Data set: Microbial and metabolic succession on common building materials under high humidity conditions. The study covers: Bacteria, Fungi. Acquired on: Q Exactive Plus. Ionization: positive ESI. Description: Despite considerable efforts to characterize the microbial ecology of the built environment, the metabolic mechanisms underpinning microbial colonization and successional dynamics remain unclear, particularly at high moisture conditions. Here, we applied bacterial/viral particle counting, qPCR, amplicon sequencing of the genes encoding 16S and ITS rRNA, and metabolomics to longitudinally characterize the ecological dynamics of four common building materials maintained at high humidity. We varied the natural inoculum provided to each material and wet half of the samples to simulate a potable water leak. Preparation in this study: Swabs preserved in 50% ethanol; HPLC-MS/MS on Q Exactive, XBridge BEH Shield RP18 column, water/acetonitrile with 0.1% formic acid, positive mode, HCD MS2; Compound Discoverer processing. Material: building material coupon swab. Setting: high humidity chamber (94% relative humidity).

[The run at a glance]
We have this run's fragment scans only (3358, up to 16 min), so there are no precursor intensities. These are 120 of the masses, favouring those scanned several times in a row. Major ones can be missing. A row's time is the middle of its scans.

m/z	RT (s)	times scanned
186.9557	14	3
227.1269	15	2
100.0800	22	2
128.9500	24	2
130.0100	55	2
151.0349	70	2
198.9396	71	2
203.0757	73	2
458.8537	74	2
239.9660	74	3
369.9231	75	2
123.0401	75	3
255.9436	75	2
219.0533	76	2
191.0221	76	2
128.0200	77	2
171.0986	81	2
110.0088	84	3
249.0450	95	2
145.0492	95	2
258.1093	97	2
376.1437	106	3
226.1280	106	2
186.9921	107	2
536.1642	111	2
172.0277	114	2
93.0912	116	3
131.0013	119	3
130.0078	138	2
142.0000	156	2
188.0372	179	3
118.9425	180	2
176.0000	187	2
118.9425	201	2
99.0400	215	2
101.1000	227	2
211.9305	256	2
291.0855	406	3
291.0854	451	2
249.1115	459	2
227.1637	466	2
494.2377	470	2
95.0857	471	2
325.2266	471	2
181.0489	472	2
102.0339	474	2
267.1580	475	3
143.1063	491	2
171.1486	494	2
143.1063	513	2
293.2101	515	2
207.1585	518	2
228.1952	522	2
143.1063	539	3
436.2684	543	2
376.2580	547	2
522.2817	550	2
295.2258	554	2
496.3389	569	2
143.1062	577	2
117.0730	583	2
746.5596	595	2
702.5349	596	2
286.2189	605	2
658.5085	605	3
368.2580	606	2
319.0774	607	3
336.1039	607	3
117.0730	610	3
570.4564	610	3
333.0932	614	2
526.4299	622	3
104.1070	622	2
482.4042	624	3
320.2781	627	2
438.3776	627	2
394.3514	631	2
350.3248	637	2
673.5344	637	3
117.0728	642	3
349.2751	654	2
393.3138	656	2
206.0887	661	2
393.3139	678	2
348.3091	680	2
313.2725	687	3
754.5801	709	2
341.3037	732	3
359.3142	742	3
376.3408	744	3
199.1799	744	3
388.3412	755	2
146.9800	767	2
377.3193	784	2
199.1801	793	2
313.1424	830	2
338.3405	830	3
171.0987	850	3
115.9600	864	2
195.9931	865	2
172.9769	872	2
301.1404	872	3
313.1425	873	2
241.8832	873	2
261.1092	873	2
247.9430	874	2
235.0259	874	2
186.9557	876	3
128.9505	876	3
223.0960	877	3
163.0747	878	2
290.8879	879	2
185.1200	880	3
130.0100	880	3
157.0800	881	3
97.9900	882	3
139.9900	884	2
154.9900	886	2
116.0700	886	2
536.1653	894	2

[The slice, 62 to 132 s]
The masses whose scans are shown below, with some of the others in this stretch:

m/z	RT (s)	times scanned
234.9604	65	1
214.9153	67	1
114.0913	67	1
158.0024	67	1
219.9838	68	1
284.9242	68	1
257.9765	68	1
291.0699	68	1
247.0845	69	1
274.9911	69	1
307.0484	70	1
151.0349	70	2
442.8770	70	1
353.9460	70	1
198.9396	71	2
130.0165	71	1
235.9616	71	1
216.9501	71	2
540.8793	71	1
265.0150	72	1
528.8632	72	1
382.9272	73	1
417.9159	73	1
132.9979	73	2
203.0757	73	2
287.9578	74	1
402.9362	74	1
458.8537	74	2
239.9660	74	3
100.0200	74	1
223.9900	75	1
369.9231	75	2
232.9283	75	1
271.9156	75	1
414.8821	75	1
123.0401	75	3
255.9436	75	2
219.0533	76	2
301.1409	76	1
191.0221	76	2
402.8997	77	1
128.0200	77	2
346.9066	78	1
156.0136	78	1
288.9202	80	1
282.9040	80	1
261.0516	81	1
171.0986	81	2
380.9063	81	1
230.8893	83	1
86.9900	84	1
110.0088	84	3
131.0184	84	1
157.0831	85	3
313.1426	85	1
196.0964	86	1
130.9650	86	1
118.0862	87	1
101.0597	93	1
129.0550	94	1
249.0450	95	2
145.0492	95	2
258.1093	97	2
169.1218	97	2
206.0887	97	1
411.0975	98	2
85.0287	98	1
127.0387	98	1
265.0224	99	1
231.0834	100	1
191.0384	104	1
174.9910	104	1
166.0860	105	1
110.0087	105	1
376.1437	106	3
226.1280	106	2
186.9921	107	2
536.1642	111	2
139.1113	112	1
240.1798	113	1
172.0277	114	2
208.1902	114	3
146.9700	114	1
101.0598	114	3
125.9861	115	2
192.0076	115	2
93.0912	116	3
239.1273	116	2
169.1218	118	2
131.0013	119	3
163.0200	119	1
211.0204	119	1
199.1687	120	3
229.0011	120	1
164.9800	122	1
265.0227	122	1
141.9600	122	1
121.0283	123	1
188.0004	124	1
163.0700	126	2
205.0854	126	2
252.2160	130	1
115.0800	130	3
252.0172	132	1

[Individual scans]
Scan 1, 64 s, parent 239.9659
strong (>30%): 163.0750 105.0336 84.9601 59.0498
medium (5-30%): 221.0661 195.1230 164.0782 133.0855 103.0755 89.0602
Likely inorganic or metal-containing ion. This scan alone may not settle the call.

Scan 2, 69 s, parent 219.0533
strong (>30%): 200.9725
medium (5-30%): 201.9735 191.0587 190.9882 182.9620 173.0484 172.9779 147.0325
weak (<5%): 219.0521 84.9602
Probably not a sample metabolite as such: calcium adduct ion, CaC8H14NO2Na+. This scan alone may not settle the call.

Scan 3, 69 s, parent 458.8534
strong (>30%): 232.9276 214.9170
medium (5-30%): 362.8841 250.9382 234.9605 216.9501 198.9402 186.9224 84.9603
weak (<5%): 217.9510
Likely inorganic or metal-containing ion.

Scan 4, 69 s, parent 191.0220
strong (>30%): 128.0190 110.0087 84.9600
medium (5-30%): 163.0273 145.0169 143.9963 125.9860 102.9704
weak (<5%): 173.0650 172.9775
Probably not a sample metabolite as such: calcium adduct ion, CaC5H11O5+.

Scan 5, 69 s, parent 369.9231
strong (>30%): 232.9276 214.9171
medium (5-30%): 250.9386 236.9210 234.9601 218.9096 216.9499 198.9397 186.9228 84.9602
Likely inorganic or metal-containing ion.

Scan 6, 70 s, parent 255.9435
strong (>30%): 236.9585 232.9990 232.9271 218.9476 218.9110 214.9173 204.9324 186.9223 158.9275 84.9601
Likely inorganic or metal-containing ion.

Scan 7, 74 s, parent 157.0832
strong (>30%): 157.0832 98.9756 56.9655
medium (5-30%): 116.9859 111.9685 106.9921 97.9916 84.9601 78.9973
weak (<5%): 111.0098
Tentative composition C6H14NaO3+. This scan alone may not settle the call. Much of the strong signal is not assigned to this ion.

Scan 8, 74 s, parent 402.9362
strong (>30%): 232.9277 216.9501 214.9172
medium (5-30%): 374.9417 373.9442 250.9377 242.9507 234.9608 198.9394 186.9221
Likely inorganic or metal-containing ion.

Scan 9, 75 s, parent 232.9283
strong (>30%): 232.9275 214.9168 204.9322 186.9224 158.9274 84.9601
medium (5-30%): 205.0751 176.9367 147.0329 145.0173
Likely inorganic or metal-containing ion.

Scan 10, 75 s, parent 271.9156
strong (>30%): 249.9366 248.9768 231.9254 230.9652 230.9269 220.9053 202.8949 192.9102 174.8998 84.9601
Likely inorganic or metal-containing ion. This scan alone may not settle the call.

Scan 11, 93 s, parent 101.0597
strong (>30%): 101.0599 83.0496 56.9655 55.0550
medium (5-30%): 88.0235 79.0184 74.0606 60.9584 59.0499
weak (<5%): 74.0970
Assigned ions: 83.0496 C5H7O+, 59.0499 C3H7O+, 55.0550 C4H7+. C5H9O2+; most likely C5H8O2 as [M+H]+. No structure assigned.
Candidates for C5H8O2 [M+H]+, with the chance of each: Acetylacetone, CC(=O)CC(C)=O, p=0.19; 4-Oxopentanal, CC(=O)CCC=O, p=0.10; Glutaraldehyde, O=CCCCC=O, p=0.09; none of these, p=0.62

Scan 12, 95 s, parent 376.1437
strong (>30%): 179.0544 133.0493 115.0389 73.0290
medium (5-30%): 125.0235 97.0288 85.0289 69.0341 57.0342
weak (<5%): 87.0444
Assigned product ions: 133.0493 C5H9O4+, 115.0389 C5H7O3+. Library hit: Lactobionic acid; C12H22O12; [M+NH4]+; O=C(O)C(O)C(O)C(OC1OC(CO)C(O)C(O)C1O)C(O)CO. A positional isomer or stereoisomer could give the same spectrum. Compound class: Fatty Acyls.

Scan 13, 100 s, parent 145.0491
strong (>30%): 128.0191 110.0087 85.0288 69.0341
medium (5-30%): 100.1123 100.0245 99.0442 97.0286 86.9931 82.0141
Assigned product ions: 97.0286 C5H5O2+, 85.0288 C4H5O2+, 69.0341 C4H5O+. Ion formula C6H9O4+; adduct and structure open. May be an in-source fragment.

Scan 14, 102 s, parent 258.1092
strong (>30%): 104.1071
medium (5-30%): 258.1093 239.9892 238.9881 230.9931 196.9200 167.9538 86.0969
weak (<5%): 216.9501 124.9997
Ion formula C8H21NO6P+; adduct and structure open. Class: Glycerophospholipids. This scan alone may not settle the call.

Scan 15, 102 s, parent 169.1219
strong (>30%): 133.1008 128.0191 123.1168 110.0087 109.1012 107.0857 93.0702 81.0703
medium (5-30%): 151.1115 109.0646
Assigned ions: 133.1008 C10H13+, 107.0857 C8H11+, 93.0702 C7H9+. C10H17O2+; most likely C10H16O2 as [M+H]+. No structure assigned.

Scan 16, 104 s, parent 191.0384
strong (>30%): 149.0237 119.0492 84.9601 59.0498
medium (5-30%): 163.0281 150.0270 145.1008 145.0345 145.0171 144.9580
Fragments with one fitting formula: 59.0498 C3H7O+.

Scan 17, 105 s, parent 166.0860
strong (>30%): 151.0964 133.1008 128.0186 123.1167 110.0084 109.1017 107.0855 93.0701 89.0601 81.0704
Peaks explained: 107.0855 C8H11+, 93.0701 C7H9+, 81.0704 C6H9+. Ion formula C9H12NO2+; adduct and structure open. Much of the strong signal is not assigned to this ion.

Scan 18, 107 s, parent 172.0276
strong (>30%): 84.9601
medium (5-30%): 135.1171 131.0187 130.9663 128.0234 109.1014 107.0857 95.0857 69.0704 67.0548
Fragments with one fitting formula: 67.0548 C5H7+.

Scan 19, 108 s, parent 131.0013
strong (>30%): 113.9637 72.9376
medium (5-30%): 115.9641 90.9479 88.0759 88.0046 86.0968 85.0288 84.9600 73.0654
Unknown.

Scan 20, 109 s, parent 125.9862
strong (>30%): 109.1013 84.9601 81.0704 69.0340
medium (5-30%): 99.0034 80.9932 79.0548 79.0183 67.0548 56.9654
Fragments with one fitting formula: 79.0183 C5H3O+.

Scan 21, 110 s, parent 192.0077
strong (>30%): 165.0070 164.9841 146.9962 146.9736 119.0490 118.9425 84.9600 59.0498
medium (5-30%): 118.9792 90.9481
Likely inorganic or metal-containing ion.

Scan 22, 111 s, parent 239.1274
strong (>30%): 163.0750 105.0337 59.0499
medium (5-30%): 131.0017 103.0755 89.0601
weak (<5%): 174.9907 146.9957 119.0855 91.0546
Assigned product ions: 163.0750 C10H11O2+, 105.0337 C7H5O+, 89.0601 C4H9O2+, 59.0499 C3H7O+. C13H19O4+; most likely C13H18O4 as [M+H]+. No structure assigned.
Candidates for C13H18O4 [M+H]+, with the chance of each: 2-[2-(2-methoxyethoxy)ethoxy]-1-phenylethanone, COCCOCCOCC(=O)c1ccccc1, p=0.14; 1-(2-hydroxypropoxy)propan-2-yl benzoate, CC(O)COCC(C)OC(=O)c1ccccc1, p=0.09; none of these, p=0.77

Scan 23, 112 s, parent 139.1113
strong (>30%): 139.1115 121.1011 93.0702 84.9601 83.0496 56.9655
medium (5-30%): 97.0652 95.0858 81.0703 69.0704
Neutral losses: H2O to 121.1011, C3H6 to 97.0652, C2H6O to 93.0702, C4H8 to 83.0496. Assigned ions: 93.0702 C7H9+, 83.0496 C5H7O+. Ion formula C9H15O+; adduct and structure open.
Candidates for C9H14O [M+H]+, with the chance of each: Trans,cis-2,6-Nonadienal, CCC=CCCC=CC=O, p=0.14; 7-methyloct-6-en-1-yn-3-ol, C#CC(O)CCC=C(C)C, p=0.05; CC(C)C1C=CC(=O)CC1, p=0.05; none of these, p=0.76

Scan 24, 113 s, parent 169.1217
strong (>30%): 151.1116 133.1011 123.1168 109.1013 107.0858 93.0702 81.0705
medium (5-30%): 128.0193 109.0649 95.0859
Peaks explained: 133.1011 C10H13+, 123.1168 C9H15+, 107.0858 C8H11+, 93.0702 C7H9+. C10H17O2+; most likely C10H16O2 as [M+H]+. No structure assigned.

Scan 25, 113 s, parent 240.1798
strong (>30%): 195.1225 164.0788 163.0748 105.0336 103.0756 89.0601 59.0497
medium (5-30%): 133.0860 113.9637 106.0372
Neutral losses: C2H7N to 195.1225. Assigned product ions: 103.0756 C5H11O2+, 89.0601 C4H9O2+, 59.0497 C3H7O+. Ion formula C10H26NO5+; adduct and structure open.

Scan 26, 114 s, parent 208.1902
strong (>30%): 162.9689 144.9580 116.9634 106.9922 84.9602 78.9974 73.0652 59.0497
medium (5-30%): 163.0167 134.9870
Tentative composition C10H26NO3+. This scan alone may not settle the call. Much of the strong signal is not assigned to this ion.

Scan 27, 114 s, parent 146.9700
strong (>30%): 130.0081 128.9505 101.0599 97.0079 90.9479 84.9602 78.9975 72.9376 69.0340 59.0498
Unknown.

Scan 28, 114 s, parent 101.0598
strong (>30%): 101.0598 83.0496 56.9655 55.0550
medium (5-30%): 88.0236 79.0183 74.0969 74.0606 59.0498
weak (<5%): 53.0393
Fragments: 83.0496 C5H7O+, 59.0498 C3H7O+, 55.0550 C4H7+, 53.0393 C4H5+. C5H9O2+; most likely C5H8O2 as [M+H]+. No structure assigned.
Candidates for C5H8O2 [M+H]+, with the chance of each: Acetylacetone, CC(=O)CC(C)=O, p=0.35; 4-Oxopentanal, CC(=O)CCC=O, p=0.10; Glutaraldehyde, O=CCCCC=O, p=0.09; none of these, p=0.46

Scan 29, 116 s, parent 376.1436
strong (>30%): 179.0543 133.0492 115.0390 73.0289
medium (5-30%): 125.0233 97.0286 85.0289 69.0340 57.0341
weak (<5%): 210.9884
Assigned ions: 179.0543 C6H11O6+, 133.0492 C5H9O4+, 115.0390 C5H7O3+, 73.0289 C3H5O2+. C12H22O12, seen as [M+NH4]+. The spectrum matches Lactobionic acid, O=C(O)C(O)C(O)C(OC1OC(CO)C(O)C(O)C1O)C(O)CO (MSI level 2). Isomers are not excluded. Compound class: Lipids and lipid-like molecules / Fatty Acyls.

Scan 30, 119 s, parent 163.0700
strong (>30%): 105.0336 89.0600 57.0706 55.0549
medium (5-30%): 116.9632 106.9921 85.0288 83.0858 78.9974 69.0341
Fragments with one fitting formula: 89.0600 C4H9O2+, 85.0288 C4H5O2+.

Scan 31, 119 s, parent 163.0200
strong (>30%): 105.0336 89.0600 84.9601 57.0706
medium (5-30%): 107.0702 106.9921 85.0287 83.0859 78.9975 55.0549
No confident match or formula.

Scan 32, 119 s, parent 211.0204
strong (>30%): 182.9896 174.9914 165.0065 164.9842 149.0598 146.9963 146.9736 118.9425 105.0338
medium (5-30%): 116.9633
Neutral losses: C2H4 to 182.9896. Tentative composition C7H8NaO6+. Another ion of the same compound would help confirm this. Much of the strong signal is not assigned to this ion.

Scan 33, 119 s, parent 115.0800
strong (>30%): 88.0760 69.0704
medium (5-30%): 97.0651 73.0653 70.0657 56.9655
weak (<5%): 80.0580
No confident match or formula.

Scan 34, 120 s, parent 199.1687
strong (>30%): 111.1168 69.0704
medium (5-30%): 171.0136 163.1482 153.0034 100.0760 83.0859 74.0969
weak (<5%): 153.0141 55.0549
Fragment formulas: 111.1168 C8H15+, 83.0859 C6H11+, 69.0704 C5H9+. C12H23O2+; most likely C12H22O2 as [M+H]+. No structure assigned.

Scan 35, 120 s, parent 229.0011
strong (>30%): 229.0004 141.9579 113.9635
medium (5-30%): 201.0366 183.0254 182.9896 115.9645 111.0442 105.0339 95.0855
No confident match or formula.

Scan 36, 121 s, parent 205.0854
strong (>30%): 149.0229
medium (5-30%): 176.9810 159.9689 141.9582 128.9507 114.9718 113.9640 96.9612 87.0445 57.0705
Neutral losses: C4H8 to 149.0229. Fragments: 149.0229 C8H5O3+, 87.0445 C4H7O2+, 57.0705 C4H9+. Likely Monobutyl phthalate, CCCCOC(=O)c1ccccc1C(=O)O (C12H14O4, [M+H-H2O]+). Class: Benzene and substituted derivatives.
Candidates for C12H14O4 [M+H-H2O]+, with the chance of each: Monobutyl phthalate, CCCCOC(=O)c1ccccc1C(=O)O, p=0.76; none of these, p=0.24

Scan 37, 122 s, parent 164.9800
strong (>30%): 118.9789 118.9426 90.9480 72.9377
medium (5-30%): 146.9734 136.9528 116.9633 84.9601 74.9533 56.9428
Likely inorganic or metal-containing ion.

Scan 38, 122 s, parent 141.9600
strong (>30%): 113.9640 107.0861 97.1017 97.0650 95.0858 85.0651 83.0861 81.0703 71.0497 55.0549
Unknown.

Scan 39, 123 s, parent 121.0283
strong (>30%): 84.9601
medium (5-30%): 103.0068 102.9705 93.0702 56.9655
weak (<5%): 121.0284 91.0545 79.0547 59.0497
Tentative composition C7H5O2+. May be an in-source fragment. Much of the strong signal is not assigned to this ion.

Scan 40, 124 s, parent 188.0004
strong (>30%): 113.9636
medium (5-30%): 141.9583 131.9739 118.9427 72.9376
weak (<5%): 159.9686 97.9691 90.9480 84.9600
Likely inorganic or metal-containing ion.

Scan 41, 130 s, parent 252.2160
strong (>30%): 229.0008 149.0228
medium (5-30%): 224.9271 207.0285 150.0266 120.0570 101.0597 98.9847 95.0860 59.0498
No confident match or formula.

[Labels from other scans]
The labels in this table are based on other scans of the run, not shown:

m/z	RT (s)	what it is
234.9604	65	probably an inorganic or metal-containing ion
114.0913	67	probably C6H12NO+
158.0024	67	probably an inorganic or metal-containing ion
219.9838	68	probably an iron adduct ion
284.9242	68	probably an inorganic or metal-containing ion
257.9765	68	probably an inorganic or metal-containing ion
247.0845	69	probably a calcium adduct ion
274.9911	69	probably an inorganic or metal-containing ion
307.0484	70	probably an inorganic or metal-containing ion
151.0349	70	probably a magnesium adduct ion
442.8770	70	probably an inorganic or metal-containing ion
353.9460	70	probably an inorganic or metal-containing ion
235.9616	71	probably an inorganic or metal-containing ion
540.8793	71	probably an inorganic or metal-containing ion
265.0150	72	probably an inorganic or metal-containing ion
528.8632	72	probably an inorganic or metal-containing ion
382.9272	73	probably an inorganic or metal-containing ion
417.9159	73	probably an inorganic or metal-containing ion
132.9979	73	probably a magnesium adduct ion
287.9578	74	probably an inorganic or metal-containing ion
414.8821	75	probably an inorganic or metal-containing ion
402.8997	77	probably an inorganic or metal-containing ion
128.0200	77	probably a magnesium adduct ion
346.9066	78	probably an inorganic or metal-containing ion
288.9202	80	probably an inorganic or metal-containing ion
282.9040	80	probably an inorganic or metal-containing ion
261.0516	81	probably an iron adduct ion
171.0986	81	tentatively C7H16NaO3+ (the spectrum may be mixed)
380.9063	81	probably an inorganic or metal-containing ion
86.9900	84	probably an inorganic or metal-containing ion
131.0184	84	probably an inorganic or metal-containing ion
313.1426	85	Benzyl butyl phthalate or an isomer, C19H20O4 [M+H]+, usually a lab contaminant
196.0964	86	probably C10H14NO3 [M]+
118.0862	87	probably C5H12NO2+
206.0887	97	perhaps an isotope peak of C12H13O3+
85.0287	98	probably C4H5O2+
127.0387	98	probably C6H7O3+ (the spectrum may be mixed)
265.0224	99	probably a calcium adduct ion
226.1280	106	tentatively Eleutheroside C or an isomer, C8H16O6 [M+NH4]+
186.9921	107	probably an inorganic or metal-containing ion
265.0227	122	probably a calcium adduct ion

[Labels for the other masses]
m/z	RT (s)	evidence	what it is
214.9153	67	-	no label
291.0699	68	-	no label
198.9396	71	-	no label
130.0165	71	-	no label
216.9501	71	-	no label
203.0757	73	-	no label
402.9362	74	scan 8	probably an inorganic or metal-containing ion
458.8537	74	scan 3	probably an inorganic or metal-containing ion
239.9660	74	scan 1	probably an inorganic or metal-containing ion
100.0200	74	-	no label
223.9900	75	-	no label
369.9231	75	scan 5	probably an inorganic or metal-containing ion
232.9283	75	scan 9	probably an inorganic or metal-containing ion
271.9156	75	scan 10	probably an inorganic or metal-containing ion
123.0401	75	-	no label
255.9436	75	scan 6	probably an inorganic or metal-containing ion
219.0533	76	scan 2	probably a calcium adduct ion
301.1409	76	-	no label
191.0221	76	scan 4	probably a calcium adduct ion
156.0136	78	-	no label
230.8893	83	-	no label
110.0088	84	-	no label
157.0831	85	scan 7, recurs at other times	tentatively C6H14NaO3+ (the spectrum may be mixed) (perhaps background, or a peak's tail)
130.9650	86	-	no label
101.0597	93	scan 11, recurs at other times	probably C5H8O2 [M+H]+ (perhaps background, or a peak's tail)
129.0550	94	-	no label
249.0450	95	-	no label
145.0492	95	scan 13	C6H9O4+
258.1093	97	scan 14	probably C8H21NO6P+
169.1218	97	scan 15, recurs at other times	probably C10H16O2 [M+H]+ (perhaps background, or a peak's tail)
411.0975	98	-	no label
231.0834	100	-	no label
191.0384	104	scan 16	no label
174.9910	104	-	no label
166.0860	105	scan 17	probably C9H12NO2+ (the spectrum may be mixed)
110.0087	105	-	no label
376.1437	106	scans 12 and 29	putatively Lactobionic acid or an isomer, C12H22O12 [M+NH4]+
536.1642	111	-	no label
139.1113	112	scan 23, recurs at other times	C9H15O+ (perhaps background, or a peak's tail)
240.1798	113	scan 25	probably C10H26NO5+
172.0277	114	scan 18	no label
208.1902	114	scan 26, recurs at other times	tentatively C10H26NO3+ (the spectrum may be mixed) (perhaps background, or a peak's tail)
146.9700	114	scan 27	no label
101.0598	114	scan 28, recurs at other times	probably C5H8O2 [M+H]+ (perhaps background, or a peak's tail)
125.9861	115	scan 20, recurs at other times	no label (perhaps background, or a peak's tail)
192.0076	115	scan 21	probably an inorganic or metal-containing ion
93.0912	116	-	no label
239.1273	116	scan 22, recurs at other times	probably C13H18O4 [M+H]+ (perhaps background, or a peak's tail)
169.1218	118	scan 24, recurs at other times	probably C10H16O2 [M+H]+ (perhaps background, or a peak's tail)
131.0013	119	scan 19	no label
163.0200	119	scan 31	no label
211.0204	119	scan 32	tentatively C7H8NaO6+ (the spectrum may be mixed)
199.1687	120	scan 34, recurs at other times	probably C12H22O2 [M+H]+ (perhaps background, or a peak's tail)
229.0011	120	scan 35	no label
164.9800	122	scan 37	probably an inorganic or metal-containing ion
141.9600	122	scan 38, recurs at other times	no label (perhaps background, or a peak's tail)
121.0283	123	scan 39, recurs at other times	tentatively C7H5O2+ (the spectrum may be mixed) (perhaps background, or a peak's tail)
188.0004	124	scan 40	probably an inorganic or metal-containing ion
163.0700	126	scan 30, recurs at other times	no label (perhaps background, or a peak's tail)
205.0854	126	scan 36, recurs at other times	likely Monobutyl phthalate, C12H14O4 [M+H-H2O]+, usually a lab contaminant (perhaps background, or a peak's tail)
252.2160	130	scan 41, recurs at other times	no label (perhaps background, or a peak's tail)
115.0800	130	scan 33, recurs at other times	no label (perhaps background, or a peak's tail)
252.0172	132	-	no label